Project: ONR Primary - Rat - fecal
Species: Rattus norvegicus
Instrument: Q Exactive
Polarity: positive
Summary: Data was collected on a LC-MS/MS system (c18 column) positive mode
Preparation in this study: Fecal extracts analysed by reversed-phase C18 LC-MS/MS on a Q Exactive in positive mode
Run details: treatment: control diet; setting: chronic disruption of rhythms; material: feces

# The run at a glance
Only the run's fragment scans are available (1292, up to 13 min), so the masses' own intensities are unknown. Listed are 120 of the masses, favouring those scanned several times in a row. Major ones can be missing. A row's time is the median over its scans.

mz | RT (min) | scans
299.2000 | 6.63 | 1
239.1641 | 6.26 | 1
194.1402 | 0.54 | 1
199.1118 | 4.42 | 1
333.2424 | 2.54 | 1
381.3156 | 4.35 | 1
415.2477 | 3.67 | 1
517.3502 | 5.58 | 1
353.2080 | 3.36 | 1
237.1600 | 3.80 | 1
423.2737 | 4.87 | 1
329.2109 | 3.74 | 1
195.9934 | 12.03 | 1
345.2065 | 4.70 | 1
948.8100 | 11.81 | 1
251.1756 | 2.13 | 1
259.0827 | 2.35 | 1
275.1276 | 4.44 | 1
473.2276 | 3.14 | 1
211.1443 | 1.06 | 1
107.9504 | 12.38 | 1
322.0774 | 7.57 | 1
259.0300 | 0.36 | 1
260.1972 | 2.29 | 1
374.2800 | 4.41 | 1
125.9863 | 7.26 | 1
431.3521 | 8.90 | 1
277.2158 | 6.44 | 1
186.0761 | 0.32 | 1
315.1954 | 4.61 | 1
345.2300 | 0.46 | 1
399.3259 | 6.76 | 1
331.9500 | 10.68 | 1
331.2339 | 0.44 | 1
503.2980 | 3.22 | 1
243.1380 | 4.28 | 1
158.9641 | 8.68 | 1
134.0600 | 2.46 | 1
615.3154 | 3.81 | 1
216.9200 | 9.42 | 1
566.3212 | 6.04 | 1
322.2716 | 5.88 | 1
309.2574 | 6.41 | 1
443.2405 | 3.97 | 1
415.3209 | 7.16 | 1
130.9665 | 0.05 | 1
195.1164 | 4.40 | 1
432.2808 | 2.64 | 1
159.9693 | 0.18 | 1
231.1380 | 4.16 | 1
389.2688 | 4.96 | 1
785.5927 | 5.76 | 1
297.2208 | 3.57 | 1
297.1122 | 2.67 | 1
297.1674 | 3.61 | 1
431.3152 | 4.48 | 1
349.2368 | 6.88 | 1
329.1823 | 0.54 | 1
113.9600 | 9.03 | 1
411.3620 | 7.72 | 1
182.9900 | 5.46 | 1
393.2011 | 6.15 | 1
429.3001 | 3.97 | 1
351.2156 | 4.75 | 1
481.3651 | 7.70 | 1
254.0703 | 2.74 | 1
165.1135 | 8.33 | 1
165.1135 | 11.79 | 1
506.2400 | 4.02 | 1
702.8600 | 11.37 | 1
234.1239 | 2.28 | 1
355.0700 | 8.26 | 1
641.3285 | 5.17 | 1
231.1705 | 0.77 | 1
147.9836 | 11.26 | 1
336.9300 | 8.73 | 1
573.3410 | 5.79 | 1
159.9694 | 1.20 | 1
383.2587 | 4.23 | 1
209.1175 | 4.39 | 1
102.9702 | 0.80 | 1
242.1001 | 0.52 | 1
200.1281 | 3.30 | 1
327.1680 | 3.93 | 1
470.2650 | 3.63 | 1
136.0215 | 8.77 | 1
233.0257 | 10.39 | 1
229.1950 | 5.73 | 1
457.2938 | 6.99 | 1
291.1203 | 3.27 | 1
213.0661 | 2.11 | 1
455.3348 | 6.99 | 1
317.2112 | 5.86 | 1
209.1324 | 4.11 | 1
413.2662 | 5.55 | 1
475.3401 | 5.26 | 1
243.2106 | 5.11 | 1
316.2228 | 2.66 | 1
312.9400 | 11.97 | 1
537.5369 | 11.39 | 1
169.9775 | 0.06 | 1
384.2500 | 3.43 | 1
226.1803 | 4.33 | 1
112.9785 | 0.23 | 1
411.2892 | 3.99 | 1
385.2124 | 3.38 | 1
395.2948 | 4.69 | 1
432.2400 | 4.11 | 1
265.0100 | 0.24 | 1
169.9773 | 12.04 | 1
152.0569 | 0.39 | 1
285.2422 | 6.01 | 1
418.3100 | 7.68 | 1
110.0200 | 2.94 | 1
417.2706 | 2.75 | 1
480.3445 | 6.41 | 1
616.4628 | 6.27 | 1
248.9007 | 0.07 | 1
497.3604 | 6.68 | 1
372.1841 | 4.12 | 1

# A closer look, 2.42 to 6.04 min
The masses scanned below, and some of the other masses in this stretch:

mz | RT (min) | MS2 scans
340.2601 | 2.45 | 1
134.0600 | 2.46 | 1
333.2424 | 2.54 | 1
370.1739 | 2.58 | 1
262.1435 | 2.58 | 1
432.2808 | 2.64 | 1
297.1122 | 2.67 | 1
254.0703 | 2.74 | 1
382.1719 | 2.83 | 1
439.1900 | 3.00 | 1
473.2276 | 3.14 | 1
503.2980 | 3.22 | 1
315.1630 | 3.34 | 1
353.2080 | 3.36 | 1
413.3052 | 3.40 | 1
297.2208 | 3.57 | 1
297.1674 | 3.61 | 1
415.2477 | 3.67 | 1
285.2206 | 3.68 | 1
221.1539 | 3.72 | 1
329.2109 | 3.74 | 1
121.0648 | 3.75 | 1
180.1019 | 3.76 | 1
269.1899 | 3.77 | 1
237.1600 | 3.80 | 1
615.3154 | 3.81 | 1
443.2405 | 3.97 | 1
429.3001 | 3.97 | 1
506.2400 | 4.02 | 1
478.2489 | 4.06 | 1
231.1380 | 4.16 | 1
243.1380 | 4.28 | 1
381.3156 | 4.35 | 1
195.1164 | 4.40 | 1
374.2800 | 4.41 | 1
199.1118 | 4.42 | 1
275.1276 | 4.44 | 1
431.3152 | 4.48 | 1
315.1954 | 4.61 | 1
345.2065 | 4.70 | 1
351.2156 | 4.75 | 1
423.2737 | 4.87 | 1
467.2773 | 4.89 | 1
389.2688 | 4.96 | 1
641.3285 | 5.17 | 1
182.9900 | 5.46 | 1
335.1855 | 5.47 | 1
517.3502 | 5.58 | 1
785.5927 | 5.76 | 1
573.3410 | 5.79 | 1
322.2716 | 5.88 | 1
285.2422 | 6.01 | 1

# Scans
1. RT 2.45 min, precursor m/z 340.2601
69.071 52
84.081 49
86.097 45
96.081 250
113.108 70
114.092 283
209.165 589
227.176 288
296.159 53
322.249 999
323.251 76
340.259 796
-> [M+H]+ of C18H33N3O3, probably O=C1CCCCCNC(=O)CCCCCNC(=O)CCCCCN1. (p = 0.74). Likely class: Lactams.
Possible structures for C18H33N3O3 [M+H]+ (probability): O=C1CCCCCNC(=O)CCCCCNC(=O)CCCCCN1, p=74%; not listed, p=26%
Assigned peaks: 340.259: C18H34N3O3+ (precursor); 322.249: C18H32N3O2+; 227.176: C12H23N2O2+; 209.165: C12H21N2O+; 114.092: C6H12NO+; 113.108: C6H13N2+; 96.081: C6H10N+; 86.097: C5H12N+; 84.081: C5H10N+; 69.071: C5H9+

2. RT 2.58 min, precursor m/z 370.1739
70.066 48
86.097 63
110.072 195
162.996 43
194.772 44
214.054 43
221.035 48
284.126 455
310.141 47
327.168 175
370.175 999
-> Losses from the precursor: HNCO to 327.168. Fragments with one fitting formula: 110.072 C5H8N3+, 86.097 C5H12N+, 70.066 C4H8N+. Ranked ion formulas (unconfirmed): C16H20N9O2+ 0.15.

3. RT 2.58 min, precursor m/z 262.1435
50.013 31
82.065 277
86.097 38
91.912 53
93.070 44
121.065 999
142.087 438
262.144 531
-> Ion formula probably C15H20NO3+. (p = 0.83).
Assigned peaks: 262.144: C15H20NO3+ (precursor); 142.087: C7H12NO2+; 121.065: C8H9O+; 93.070: C7H9+; 82.065: C5H8N+

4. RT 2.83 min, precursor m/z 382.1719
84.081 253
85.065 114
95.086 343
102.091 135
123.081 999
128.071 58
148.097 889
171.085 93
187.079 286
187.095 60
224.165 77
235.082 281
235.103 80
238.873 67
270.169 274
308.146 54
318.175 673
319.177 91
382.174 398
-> Fragments with one fitting formula: 148.097 C6H14NO3+, 128.071 C6H10NO2+, 123.081 C8H11O+, 102.091 C5H12NO+, 95.086 C7H11+, 85.065 C5H9O+, 84.081 C5H10N+.

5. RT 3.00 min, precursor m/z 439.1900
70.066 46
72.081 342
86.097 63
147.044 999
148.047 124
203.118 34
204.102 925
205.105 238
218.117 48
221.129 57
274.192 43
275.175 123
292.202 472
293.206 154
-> Fragments with one fitting formula: 86.097 C5H12N+, 72.081 C4H10N+.

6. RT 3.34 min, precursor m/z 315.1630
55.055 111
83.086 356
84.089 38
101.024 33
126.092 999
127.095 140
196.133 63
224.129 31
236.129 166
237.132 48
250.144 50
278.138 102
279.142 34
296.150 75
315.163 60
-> Ion formula probably C15H24NO6+. What was isolated is the M+1 isotope of that ion. (p = 0.81)

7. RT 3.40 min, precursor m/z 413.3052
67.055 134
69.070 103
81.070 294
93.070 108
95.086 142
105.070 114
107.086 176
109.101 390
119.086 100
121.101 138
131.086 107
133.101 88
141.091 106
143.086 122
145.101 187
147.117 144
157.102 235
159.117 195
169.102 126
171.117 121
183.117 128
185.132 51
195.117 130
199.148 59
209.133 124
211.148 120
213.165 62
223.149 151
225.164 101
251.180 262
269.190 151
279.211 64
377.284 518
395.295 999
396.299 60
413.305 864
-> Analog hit: 9-acetyl-17-hydroxy-10,14-dimethyl-20-oxahexacyclo[11.9.0.0<2,10>.0<4,9>.0<14, 19>.0<19,21>]docosane | CC(=O)C12CCCCC1CC1C3CC4OC45CC(O)CCC5(C)C3CCC12C | [M+H]+ | delta +26.0157 | +C2H2. That gives C27H40O3 ([M+H]+). The scaffold is a hypothesis.
Assigned peaks: 413.305: C27H41O3+ (precursor); 395.295: C27H39O2+; 377.284: C27H37O+; 251.180: C19H23+; 225.164: C17H21+; 223.149: C17H19+; 213.165: C16H21+; 211.148: C16H19+; 209.133: C16H17+; 199.148: C15H19+; 185.132: C14H17+; 183.117: C14H15+; 171.117: C13H15+; 169.102: C13H13+; 159.117: C12H15+; 157.102: C12H13+; 147.117: C11H15+; 145.101: C11H13+; 143.086: C11H11+; 133.101: C10H13+; 131.086: C10H11+; 121.101: C9H13+; 119.086: C9H11+; 109.101: C8H13+; 107.086: C8H11+; 105.070: C8H9+; 95.086: C7H11+; 93.070: C7H9+; 81.070: C6H9+; 67.055: C5H7+

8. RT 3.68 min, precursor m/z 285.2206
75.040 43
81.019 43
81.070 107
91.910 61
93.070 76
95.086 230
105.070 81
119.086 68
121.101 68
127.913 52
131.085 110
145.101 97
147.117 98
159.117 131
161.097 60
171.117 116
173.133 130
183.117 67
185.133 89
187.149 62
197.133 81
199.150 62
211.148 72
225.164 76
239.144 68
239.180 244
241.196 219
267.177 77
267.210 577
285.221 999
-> Ion formula C20H29O+; adduct and structure open. (p = 1.00).
Assigned peaks: 285.221: C20H29O+ (precursor); 267.210: C20H27+; 241.196: C18H25+; 239.180: C18H23+; 225.164: C17H21+; 211.148: C16H19+; 197.133: C15H17+; 187.149: C14H19+; 185.133: C14H17+; 183.117: C14H15+; 173.133: C13H17+; 171.117: C13H15+; 161.097: C11H13O+; 159.117: C12H15+; 147.117: C11H15+; 145.101: C11H13+; 131.085: C10H11+; 121.101: C9H13+; 119.086: C9H11+; 105.070: C8H9+; 95.086: C7H11+; 93.070: C7H9+; 81.070: C6H9+

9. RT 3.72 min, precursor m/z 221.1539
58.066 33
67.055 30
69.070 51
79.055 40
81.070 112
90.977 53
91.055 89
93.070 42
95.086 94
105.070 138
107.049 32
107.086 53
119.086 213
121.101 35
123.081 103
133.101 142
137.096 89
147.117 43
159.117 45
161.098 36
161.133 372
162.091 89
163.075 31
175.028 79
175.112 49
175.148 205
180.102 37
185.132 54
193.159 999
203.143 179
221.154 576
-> Ion formula C14H21O2+; adduct and structure open. (p = 1.00).
Assigned peaks: 221.154: C14H21O2+ (precursor); 203.143: C14H19O+; 193.159: C13H21O+; 185.132: C14H17+; 175.148: C13H19+; 175.112: C12H15O+; 161.133: C12H17+; 159.117: C12H15+; 147.117: C11H15+; 137.096: C9H13O+; 133.101: C10H13+; 123.081: C8H11O+; 119.086: C9H11+; 107.086: C8H11+; 105.070: C8H9+; 95.086: C7H11+; 93.070: C7H9+; 91.055: C7H7+; 81.070: C6H9+; 69.070: C5H9+

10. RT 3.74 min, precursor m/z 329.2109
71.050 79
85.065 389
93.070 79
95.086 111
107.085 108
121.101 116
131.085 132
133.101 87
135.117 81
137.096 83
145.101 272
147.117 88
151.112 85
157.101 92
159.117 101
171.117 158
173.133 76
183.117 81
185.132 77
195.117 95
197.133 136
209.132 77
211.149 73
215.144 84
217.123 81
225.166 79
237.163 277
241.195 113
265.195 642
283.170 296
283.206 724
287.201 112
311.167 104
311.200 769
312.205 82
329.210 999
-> Ion formula C21H29O3+; adduct and structure open. (p = 0.99).
Assigned peaks: 329.210: C21H29O3+ (precursor); 311.200: C21H27O2+; 287.201: C19H27O2+; 283.206: C20H27O+; 283.170: C19H23O2+; 265.195: C20H25+; 241.195: C18H25+; 237.163: C18H21+; 217.123: C14H17O2+; 211.149: C16H19+; 209.132: C16H17+; 197.133: C15H17+; 195.117: C15H15+; 185.132: C14H17+; 183.117: C14H15+; 173.133: C13H17+; 171.117: C13H15+; 159.117: C12H15+; 157.101: C12H13+; 151.112: C10H15O+; 147.117: C11H15+; 145.101: C11H13+; 137.096: C9H13O+; 135.117: C10H15+; 133.101: C10H13+; 131.085: C10H11+; 121.101: C9H13+; 107.085: C8H11+; 95.086: C7H11+; 93.070: C7H9+; 85.065: C5H9O+; 71.050: C4H7O+

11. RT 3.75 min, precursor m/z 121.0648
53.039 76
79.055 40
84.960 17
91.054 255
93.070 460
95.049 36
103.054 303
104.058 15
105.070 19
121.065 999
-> Ion formula C8H9O+; adduct and structure open. (p = 1.00). Likely class: Benzene and substituted derivatives.
Assigned peaks: 121.065: C8H9O+ (precursor); 103.054: C8H7+; 95.049: C6H7O+; 93.070: C7H9+; 91.054: C7H7+; 79.055: C6H7+; 53.039: C4H5+

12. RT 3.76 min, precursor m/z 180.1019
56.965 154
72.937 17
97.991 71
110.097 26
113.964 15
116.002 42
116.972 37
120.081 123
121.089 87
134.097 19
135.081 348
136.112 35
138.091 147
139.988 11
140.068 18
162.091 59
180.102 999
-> Ion formula C10H14NO2+; adduct and structure open. (p = 0.99).
Assigned peaks: 180.102: C10H14NO2+ (precursor); 162.091: C10H12NO+; 138.091: C8H12NO+; 136.112: C9H14N+; 135.081: C9H11O+; 134.097: C9H12N+; 121.089: C8H11N+•; 120.081: C8H10N+; 110.097: C7H12N+

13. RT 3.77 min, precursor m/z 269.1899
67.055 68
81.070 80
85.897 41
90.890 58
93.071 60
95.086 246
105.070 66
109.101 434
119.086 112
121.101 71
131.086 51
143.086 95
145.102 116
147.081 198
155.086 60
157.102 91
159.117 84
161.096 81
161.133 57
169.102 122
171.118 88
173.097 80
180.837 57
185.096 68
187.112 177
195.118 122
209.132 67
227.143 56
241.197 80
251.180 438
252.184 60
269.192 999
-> Ion formula C19H25O+; adduct and structure open. (p = 0.99).
Assigned peaks: 269.192: C19H25O+ (precursor); 251.180: C19H23+; 227.143: C16H19O+; 209.132: C16H17+; 195.118: C15H15+; 187.112: C13H15O+; 185.096: C13H13O+; 173.097: C12H13O+; 171.118: C13H15+; 169.102: C13H13+; 161.133: C12H17+; 161.096: C11H13O+; 159.117: C12H15+; 157.102: C12H13+; 155.086: C12H11+; 147.081: C10H11O+; 145.102: C11H13+; 143.086: C11H11+; 131.086: C10H11+; 121.101: C9H13+; 119.086: C9H11+; 109.101: C8H13+; 105.070: C8H9+; 95.086: C7H11+; 93.071: C7H9+; 81.070: C6H9+; 67.055: C5H7+

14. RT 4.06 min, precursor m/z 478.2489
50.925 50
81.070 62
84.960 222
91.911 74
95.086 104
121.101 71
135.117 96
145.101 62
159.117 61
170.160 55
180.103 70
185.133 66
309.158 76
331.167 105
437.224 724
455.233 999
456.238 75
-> Fragments with one fitting formula: 159.117 C12H15+, 145.101 C11H13+, 135.117 C10H15+, 121.101 C9H13+, 95.086 C7H11+, 81.070 C6H9+.

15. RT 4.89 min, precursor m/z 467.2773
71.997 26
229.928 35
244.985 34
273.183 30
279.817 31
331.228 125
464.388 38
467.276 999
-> Ion formula C27H40NaO5+; adduct and structure open. Another ion of the same compound would help confirm this. (p = 0.95).
Assigned peaks: 467.276: C27H40NaO5+ (precursor); 331.228: C21H31O3+; 273.183: C16H26NaO2+

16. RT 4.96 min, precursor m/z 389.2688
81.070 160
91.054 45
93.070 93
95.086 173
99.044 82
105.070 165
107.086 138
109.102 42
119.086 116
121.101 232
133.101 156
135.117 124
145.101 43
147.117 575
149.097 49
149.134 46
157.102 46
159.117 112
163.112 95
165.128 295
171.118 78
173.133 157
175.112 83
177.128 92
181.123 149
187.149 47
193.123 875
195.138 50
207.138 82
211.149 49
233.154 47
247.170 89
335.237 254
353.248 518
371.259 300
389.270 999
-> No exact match. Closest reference: ChenoDeoxyCholic acid, CC(CCC(=O)O)C1CCC2C3C(O)CC4CC(O)CCC4(C)C3CCC12C ([M+H-H2O]+ 375.2894), shifted by +13.9793 (+O -H2). Ion formula C24H37O4+. Treat the relationship as a lead only.
Assigned peaks: 389.270: C24H37O4+ (precursor); 371.259: C24H35O3+; 353.248: C24H33O2+; 335.237: C24H31O+; 247.170: C16H23O2+; 207.138: C13H19O2+; 195.138: C12H19O2+; 193.123: C12H17O2+; 187.149: C14H19+; 181.123: C11H17O2+; 177.128: C12H17O+; 175.112: C12H15O+; 173.133: C13H17+; 165.128: C11H17O+; 163.112: C11H15O+; 159.117: C12H15+; 149.134: C11H17+; 149.097: C10H13O+; 147.117: C11H15+; 145.101: C11H13+; 135.117: C10H15+; 133.101: C10H13+; 121.101: C9H13+; 119.086: C9H11+; 109.102: C8H13+; 107.086: C8H11+; 105.070: C8H9+; 99.044: C5H7O2+; 95.086: C7H11+; 93.070: C7H9+; 81.070: C6H9+

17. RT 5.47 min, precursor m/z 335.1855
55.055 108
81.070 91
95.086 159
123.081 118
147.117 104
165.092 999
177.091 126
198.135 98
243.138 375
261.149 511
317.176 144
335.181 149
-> Ion formula C19H27O5+; adduct and structure open. (p = 0.95).
Assigned peaks: 317.176: C19H25O4+; 261.149: C16H21O3+; 243.138: C16H19O2+; 177.091: C11H13O2+; 165.092: C10H13O2+; 147.117: C11H15+; 123.081: C8H11O+; 95.086: C7H11+; 81.070: C6H9+; 55.055: C4H7+

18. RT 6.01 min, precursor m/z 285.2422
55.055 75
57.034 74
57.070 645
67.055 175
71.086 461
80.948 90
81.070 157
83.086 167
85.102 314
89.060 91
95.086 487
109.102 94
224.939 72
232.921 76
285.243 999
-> Ion formula C17H33O3+; adduct and structure open. (p = 1.00). Likely class: Glycerolipids.
Assigned peaks: 285.243: C17H33O3+ (precursor); 109.102: C8H13+; 95.086: C7H11+; 85.102: C6H13+; 83.086: C6H11+; 81.070: C6H9+; 71.086: C5H11+; 67.055: C5H7+; 57.070: C4H9+; 57.034: C3H5O+; 55.055: C4H7+

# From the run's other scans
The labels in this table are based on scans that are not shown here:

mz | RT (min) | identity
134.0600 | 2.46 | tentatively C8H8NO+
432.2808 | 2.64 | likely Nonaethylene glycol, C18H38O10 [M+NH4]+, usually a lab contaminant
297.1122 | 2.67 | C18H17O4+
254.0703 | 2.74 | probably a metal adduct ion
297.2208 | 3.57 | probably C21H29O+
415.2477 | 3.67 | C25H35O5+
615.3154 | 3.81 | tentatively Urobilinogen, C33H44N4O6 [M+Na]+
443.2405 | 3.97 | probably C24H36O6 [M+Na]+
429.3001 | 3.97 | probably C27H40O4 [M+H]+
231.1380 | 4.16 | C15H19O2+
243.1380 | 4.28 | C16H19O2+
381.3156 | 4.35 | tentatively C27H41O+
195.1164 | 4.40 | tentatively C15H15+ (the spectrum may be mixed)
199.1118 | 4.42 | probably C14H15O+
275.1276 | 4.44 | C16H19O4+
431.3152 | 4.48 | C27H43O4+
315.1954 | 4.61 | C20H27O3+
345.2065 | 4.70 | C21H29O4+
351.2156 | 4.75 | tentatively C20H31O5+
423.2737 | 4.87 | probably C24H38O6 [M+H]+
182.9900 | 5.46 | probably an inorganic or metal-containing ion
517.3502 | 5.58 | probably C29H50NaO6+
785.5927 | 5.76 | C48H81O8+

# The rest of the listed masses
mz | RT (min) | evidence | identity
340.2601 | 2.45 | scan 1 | likely O=C1CCCCCNC(=O)CCCCCNC(=O)CCCCCN1, C18H33N3O3 [M+H]+, usually a lab contaminant
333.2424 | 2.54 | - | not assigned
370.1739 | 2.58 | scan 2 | not assigned
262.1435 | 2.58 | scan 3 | tentatively C15H20NO3+
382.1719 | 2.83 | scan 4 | not assigned
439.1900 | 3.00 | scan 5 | not assigned
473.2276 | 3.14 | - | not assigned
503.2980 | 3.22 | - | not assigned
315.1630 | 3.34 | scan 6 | perhaps an isotope peak of C15H24NO6+
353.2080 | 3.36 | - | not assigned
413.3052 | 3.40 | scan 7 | probably C27H40O3 [M+H]+
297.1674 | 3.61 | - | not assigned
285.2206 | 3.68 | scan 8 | C20H29O+
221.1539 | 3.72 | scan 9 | C14H21O2+
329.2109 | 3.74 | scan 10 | C21H29O3+
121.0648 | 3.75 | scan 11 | C8H9O+
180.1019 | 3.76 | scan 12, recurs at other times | C10H14NO2+ (perhaps background, or a peak's tail)
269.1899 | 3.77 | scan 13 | C19H25O+
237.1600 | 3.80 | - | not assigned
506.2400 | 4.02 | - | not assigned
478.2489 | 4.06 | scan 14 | not assigned
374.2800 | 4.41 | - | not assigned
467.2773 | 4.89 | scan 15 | probably C27H40NaO5+
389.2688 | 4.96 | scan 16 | C24H37O4+
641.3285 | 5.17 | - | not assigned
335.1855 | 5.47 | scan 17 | C19H27O5+
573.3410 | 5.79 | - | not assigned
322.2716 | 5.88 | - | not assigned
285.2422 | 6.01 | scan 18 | C17H33O3+